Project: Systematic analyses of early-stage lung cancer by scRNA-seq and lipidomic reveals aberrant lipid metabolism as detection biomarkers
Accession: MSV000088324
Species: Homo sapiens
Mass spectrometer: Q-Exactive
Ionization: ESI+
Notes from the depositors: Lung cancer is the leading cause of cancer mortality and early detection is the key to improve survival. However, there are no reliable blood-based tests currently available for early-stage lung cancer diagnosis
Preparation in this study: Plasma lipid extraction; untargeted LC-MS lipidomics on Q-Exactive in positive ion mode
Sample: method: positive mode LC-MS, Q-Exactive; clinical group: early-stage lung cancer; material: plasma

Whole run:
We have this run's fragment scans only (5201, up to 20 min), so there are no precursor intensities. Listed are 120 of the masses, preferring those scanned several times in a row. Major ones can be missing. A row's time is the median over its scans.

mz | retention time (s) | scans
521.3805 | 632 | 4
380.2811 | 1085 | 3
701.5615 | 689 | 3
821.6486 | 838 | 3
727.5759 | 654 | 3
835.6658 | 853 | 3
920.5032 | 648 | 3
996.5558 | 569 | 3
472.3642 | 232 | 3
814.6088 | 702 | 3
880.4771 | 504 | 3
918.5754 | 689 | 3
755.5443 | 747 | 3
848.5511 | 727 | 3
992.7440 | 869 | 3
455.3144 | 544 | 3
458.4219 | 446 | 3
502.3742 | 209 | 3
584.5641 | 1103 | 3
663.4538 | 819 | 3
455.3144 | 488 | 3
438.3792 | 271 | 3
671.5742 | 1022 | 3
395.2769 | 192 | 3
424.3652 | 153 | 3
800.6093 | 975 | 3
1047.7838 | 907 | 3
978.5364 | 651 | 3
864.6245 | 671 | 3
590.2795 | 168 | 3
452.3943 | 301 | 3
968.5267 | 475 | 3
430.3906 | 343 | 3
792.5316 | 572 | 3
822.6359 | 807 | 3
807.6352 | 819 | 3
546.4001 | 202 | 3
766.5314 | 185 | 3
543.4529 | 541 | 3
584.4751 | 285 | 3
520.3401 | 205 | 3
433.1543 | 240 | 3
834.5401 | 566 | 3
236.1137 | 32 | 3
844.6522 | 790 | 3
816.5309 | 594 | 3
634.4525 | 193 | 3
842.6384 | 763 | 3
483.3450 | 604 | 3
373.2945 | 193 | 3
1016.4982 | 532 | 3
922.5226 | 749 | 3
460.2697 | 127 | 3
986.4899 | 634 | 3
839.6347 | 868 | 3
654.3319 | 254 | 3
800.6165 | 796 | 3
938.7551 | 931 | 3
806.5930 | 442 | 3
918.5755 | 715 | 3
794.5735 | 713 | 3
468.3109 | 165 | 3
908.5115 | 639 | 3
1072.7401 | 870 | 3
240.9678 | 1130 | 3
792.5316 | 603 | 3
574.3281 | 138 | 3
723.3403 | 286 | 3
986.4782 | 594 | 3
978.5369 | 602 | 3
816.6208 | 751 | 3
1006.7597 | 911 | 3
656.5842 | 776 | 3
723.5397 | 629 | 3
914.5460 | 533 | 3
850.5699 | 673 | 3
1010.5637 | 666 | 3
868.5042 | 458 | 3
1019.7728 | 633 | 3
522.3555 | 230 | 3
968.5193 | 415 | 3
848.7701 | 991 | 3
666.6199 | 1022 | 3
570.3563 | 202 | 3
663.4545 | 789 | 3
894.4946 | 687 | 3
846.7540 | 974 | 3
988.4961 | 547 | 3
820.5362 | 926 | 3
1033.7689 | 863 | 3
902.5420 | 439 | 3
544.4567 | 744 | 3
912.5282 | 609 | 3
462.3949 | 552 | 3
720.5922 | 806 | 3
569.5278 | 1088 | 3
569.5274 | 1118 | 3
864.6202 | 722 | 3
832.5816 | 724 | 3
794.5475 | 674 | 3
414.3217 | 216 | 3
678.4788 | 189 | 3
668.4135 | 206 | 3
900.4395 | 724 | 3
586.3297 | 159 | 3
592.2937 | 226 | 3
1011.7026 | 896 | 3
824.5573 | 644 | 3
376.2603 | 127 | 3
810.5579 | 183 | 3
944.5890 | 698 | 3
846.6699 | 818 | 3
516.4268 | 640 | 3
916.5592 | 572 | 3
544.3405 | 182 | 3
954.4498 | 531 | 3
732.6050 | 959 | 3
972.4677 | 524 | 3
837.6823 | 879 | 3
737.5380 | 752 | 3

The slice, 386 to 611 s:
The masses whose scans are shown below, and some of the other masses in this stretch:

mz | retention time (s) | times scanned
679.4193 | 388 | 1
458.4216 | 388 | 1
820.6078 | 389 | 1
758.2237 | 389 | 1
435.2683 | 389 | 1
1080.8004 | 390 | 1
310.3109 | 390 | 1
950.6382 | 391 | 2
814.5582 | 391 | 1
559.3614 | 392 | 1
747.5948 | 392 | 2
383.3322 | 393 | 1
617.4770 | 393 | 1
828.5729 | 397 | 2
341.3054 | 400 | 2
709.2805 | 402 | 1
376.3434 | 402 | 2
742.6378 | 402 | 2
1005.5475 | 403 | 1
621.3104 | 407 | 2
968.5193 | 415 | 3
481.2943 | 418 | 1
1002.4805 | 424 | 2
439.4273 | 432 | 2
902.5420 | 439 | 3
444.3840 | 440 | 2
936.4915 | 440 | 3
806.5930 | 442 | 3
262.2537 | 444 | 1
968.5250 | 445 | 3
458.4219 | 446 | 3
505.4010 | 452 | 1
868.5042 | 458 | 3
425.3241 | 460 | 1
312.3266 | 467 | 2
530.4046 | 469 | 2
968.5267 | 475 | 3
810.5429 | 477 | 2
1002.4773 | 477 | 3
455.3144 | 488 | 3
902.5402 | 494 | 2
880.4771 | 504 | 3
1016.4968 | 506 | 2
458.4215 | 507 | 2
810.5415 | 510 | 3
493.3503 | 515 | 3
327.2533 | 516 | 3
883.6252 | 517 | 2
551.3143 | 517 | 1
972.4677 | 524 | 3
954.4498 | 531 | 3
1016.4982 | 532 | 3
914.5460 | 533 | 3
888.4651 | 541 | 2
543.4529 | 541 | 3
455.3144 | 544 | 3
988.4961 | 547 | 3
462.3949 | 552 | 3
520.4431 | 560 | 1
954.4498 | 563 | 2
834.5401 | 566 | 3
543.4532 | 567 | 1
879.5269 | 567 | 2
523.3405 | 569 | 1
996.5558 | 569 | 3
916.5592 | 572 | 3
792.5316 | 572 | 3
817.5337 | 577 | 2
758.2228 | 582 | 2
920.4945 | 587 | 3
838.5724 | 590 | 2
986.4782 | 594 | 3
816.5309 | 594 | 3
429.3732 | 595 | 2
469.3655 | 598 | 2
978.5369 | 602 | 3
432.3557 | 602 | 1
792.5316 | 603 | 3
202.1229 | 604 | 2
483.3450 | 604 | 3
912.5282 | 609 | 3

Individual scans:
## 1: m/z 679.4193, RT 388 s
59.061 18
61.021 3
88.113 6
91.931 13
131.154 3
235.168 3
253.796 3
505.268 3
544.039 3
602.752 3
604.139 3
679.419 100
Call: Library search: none. Formula: undetermined. Low-mass fragments fit 131.154 C7H19N2+, 88.113 C5H14N+, 59.061 C2H7N2+.

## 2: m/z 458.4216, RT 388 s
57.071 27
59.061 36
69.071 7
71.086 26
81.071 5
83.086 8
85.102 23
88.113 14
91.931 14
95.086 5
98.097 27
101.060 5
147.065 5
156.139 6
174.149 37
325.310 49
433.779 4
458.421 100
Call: Tentative composition C27H56NO4+.
Peaks:
m/z 57.071 C4H9+
m/z 69.071 C5H9+
m/z 71.086 C5H11+
m/z 81.071 C6H9+
m/z 83.086 C6H11+
m/z 85.102 C6H13+
m/z 88.113 C5H14N+
m/z 95.086 C7H11+
m/z 98.097 C6H12N+
m/z 101.060 C5H9O2+
m/z 147.065 C6H11O4+
m/z 156.139 C9H18NO+
m/z 174.149 C9H20NO2+
m/z 325.310 C21H41O2+ loss of C6H15NO2
m/z 458.421 C27H56NO4+ (precursor)

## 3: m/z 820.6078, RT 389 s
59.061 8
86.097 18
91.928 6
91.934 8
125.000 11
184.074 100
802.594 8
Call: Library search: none. Formula: undetermined. Low-mass fragments fit 86.097 C5H12N+, 59.061 C2H7N2+.

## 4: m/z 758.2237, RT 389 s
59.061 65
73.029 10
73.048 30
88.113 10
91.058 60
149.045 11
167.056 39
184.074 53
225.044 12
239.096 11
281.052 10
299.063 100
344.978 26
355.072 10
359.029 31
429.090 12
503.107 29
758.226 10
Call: Likely siloxane background ion.

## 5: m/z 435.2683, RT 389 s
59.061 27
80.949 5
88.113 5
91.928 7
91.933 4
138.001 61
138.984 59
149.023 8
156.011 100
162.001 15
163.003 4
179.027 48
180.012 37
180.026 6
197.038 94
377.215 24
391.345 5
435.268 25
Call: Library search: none. Formula: undetermined. Low-mass fragments fit 88.113 C5H14N+, 59.061 C2H7N2+.

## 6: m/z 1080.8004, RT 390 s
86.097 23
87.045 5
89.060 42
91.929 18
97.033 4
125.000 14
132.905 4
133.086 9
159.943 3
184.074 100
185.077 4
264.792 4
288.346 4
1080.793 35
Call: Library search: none. Formula: undetermined. Low-mass fragments fit 89.060 C4H9O2+, 87.045 C4H7O2+, 86.097 C5H12N+.

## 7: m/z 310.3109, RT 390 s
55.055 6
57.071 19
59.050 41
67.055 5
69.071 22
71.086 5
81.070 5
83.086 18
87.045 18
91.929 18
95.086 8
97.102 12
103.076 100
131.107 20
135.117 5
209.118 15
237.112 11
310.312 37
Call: The ion is C20H40NO+. Much of the strong signal is not assigned to this ion.

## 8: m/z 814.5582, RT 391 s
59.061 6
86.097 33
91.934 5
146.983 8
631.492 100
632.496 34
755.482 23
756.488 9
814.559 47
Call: Probably PC 34:1;O2, C42H82NO10P, as [M+Na]+.
Peaks:
m/z 86.097 C5H12N+
m/z 146.983 C2H5NaO4P+
m/z 755.482 C39H73NaO10P+ loss of C3H9N
m/z 814.559 C42H82NNaO10P+ (precursor)

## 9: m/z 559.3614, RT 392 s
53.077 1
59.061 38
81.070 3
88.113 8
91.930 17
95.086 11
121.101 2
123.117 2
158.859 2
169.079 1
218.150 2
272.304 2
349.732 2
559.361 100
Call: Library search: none. Formula: undetermined. Low-mass fragments fit 121.101 C9H13+, 95.086 C7H11+, 88.113 C5H14N+, 81.070 C6H9+, 59.061 C2H7N2+.

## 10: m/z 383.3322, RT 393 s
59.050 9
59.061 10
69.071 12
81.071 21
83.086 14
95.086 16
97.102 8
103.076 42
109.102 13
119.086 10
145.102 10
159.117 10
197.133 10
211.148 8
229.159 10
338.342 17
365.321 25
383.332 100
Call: The ion is C27H43O+. Likely class: Steroids and steroid derivatives.
Peaks:
m/z 59.050 C3H7O+
m/z 69.071 C5H9+
m/z 81.071 C6H9+
m/z 83.086 C6H11+
m/z 95.086 C7H11+
m/z 97.102 C7H13+
m/z 109.102 C8H13+
m/z 119.086 C9H11+
m/z 145.102 C11H13+
m/z 159.117 C12H15+
m/z 197.133 C15H17+ loss of C12H26O
m/z 211.148 C16H19+ loss of C11H24O
m/z 229.159 C16H21O+ loss of C11H22
m/z 365.321 C27H41+ loss of H2O
m/z 383.332 C27H43O+ (precursor)
Chance of each structure for C27H42O [M+H]+:
15% CC(C)CCCC(C)C1CC=C2C3=C(CCC21C)C1(C)CCC(O)CC1=CC3
85% not listed

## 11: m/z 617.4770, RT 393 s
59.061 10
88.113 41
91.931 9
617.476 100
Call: Tentative composition C36H66NaO6+. This scan alone may not settle the call.

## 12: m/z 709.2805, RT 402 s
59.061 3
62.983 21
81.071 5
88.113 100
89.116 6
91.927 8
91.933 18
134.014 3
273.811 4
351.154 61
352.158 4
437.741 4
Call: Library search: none. Formula: undetermined. Low-mass fragments fit 88.113 C5H14N+, 81.071 C6H9+.

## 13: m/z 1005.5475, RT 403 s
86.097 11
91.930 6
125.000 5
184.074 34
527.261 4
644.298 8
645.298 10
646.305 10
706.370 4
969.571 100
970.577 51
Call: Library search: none. Formula: undetermined. Losses from the precursor: HCl to 969.571. Low-mass fragments fit 86.097 C5H12N+.

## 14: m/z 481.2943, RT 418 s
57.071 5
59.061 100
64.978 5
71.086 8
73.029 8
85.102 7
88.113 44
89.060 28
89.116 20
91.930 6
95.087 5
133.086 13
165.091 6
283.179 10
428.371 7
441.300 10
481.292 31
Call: Tentative composition C25H46KO6+. This ion alone may not settle the call. Much of the strong signal is not assigned to this ion.

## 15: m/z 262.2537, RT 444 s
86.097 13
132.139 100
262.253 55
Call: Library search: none. Formula: undetermined. Low-mass fragments fit 86.097 C5H12N+.

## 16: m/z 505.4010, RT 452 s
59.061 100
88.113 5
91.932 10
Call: Tentative composition C30H53N2O4+. This ion alone may not settle the call.
Peaks:
m/z 59.061 C2H7N2+
m/z 88.113 C5H14N+

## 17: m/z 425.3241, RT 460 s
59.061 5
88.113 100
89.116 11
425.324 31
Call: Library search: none. Formula: undetermined. Low-mass fragments fit 88.113 C5H14N+.

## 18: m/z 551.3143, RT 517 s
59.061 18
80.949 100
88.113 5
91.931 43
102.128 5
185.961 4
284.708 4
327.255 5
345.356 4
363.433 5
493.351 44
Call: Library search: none. Formula: undetermined. Low-mass fragments fit 102.128 C6H16N+, 59.061 C2H7N2+.

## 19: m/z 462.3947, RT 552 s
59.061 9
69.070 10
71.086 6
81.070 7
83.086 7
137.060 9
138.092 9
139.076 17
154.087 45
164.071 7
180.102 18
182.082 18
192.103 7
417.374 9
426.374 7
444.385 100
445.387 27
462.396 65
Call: The ion is C29H52NO3+.
Peaks:
m/z 69.070 C5H9+
m/z 71.086 C5H11+
m/z 81.070 C6H9+
m/z 83.086 C6H11+
m/z 137.060 C8H9O2+
m/z 138.092 C8H12NO+
m/z 139.076 C8H11O2+
m/z 154.087 C8H12NO2+
m/z 164.071 C9H10NO2+
m/z 180.102 C10H14NO2+
m/z 182.082 C9H12NO3+
m/z 192.103 C11H14NO2+
m/z 417.374 C28H49O2+ loss of CH3NO
m/z 426.374 C29H48NO+ loss of 2 H2O
m/z 444.385 C29H50NO2+ loss of H2O
m/z 462.396 C29H52NO3+ (precursor)

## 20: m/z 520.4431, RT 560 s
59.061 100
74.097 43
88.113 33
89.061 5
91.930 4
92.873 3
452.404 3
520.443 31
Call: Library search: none. Formula: undetermined. Low-mass fragments fit 88.113 C5H14N+, 74.097 C4H12N+, 59.061 C2H7N2+.

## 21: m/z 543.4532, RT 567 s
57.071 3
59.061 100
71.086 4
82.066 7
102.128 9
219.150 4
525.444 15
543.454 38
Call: Best formula C34H58N2O3 as [M+H]+; not identified further.
Peaks:
m/z 59.061 C2H7N2+
m/z 82.066 C5H8N+
m/z 102.128 C6H16N+
m/z 525.444 C34H57N2O2+ loss of H2O
m/z 543.454 C34H59N2O3+ (precursor)

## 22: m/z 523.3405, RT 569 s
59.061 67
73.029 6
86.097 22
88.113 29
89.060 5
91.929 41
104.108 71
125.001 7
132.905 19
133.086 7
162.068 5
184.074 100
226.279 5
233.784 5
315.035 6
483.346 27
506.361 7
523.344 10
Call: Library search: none. Formula: undetermined. Low-mass fragments fit 104.108 C5H14NO+, 89.060 C4H9O2+, 88.113 C5H14N+, 86.097 C5H12N+, 73.029 C3H5O2+, 59.061 C2H7N2+.

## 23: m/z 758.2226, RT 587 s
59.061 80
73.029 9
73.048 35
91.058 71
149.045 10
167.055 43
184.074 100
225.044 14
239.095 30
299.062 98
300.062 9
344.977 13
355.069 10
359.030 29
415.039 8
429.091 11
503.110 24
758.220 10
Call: Likely siloxane background ion.

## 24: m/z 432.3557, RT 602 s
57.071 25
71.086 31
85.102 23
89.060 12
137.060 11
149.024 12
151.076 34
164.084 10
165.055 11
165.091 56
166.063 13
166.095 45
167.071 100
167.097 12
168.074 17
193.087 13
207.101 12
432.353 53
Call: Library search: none. Formula: undetermined. Low-mass fragments fit 89.060 C4H9O2+, 85.102 C6H13+, 71.086 C5H11+, 57.071 C4H9+.

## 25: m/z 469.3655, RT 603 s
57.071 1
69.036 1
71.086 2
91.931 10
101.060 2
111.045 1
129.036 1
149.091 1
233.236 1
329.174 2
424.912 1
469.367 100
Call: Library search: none. Formula: undetermined. Low-mass fragments fit 71.086 C5H11+, 57.071 C4H9+.

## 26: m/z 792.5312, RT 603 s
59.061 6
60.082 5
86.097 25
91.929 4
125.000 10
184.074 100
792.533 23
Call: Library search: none. Formula: undetermined. Low-mass fragments fit 86.097 C5H12N+, 60.082 C3H10N+, 59.061 C2H7N2+.

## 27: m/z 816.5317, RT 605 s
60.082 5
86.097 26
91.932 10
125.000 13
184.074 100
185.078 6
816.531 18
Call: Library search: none. Formula: undetermined. Low-mass fragments fit 86.097 C5H12N+, 60.082 C3H10N+.

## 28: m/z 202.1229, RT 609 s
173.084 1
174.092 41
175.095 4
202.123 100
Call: Tentatively 6-ethoxy-2,4-dimethylquinoline, CCOc1ccc2nc(C)cc(C)c2c1 (C13H15NO, [M+H]+). Likely class: Quinolines and derivatives.
Peaks:
m/z 174.092 C11H12NO+ loss of C2H4
m/z 202.123 C13H16NO+ (precursor)
Chance of each structure for C13H15NO [M+H]+:
67% 6-ethoxy-2,4-dimethylquinoline, CCOc1ccc2nc(C)cc(C)c2c1
33% not listed

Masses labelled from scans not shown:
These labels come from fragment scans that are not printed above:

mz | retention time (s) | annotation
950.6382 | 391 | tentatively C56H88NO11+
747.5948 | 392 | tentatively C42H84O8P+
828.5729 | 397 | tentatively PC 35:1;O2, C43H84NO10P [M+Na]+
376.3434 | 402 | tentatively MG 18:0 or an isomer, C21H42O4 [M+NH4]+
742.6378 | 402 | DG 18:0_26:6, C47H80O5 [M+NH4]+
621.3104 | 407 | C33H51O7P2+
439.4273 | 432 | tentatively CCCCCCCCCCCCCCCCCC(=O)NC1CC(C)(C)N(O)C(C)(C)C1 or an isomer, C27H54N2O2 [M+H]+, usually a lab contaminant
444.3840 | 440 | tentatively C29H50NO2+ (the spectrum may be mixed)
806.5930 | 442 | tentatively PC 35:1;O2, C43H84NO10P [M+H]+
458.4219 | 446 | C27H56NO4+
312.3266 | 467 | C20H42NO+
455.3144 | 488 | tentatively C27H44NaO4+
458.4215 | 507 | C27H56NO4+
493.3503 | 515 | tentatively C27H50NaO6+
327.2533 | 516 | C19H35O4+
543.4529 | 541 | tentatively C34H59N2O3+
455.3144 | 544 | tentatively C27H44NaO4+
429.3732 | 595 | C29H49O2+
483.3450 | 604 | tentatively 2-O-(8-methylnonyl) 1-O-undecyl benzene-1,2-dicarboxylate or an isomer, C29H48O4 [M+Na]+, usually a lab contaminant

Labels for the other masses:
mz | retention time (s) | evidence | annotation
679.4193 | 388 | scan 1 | unknown
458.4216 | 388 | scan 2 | tentatively C27H56NO4+
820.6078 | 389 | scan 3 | unknown
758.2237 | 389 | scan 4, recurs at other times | probably a siloxane background ion (perhaps background, or a peak's tail)
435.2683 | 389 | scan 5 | unknown
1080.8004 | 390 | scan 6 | unknown
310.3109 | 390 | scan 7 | probably C20H40NO+ (the spectrum may be mixed)
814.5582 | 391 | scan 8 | likely PC 34:1;O2, C42H82NO10P [M+Na]+
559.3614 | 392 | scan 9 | unknown
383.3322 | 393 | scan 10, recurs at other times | C27H43O+ (perhaps background, or a peak's tail)
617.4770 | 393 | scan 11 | tentatively C36H66NaO6+
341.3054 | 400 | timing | probably [M+H-H2O]+ of the molecule that gives 376.3434 (tentatively MG 18:0 or an isomer)
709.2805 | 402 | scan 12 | unknown
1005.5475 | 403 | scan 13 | unknown
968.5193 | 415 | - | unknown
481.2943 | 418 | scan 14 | tentatively C25H46KO6+ (the spectrum may be mixed)
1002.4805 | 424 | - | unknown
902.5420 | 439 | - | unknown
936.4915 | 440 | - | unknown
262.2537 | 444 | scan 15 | unknown
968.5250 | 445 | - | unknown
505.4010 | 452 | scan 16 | tentatively C30H53N2O4+
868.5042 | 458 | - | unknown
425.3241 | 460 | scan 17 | unknown
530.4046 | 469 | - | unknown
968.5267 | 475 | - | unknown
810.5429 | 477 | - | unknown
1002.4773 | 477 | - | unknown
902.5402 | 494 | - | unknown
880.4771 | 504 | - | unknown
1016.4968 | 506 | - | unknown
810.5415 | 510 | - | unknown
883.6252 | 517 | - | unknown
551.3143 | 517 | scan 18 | unknown
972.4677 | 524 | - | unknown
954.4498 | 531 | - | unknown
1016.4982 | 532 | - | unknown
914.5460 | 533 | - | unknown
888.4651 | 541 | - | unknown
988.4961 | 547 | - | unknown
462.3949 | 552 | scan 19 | C29H52NO3+
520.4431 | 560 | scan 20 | unknown
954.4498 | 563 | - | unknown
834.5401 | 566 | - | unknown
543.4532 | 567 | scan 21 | probably C34H58N2O3 [M+H]+
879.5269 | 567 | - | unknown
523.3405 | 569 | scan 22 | unknown
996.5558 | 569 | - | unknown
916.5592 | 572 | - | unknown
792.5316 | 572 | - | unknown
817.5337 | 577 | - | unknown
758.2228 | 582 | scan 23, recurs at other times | probably a siloxane background ion (perhaps background, or a peak's tail)
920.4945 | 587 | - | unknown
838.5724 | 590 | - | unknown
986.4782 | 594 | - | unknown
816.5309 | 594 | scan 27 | unknown
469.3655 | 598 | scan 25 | unknown
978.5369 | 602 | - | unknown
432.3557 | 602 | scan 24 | unknown
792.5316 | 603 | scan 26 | unknown
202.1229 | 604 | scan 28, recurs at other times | tentatively 6-ethoxy-2,4-dimethylquinoline, C13H15NO [M+H]+ (perhaps background, or a peak's tail)
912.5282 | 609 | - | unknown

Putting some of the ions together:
- At 402 s, 2 masses probably come from one molecule, tentatively MG 18:0 or an isomer (C21H42O4): 376.3434 [M+NH4]+ and 341.3054 [M+H-H2O]+.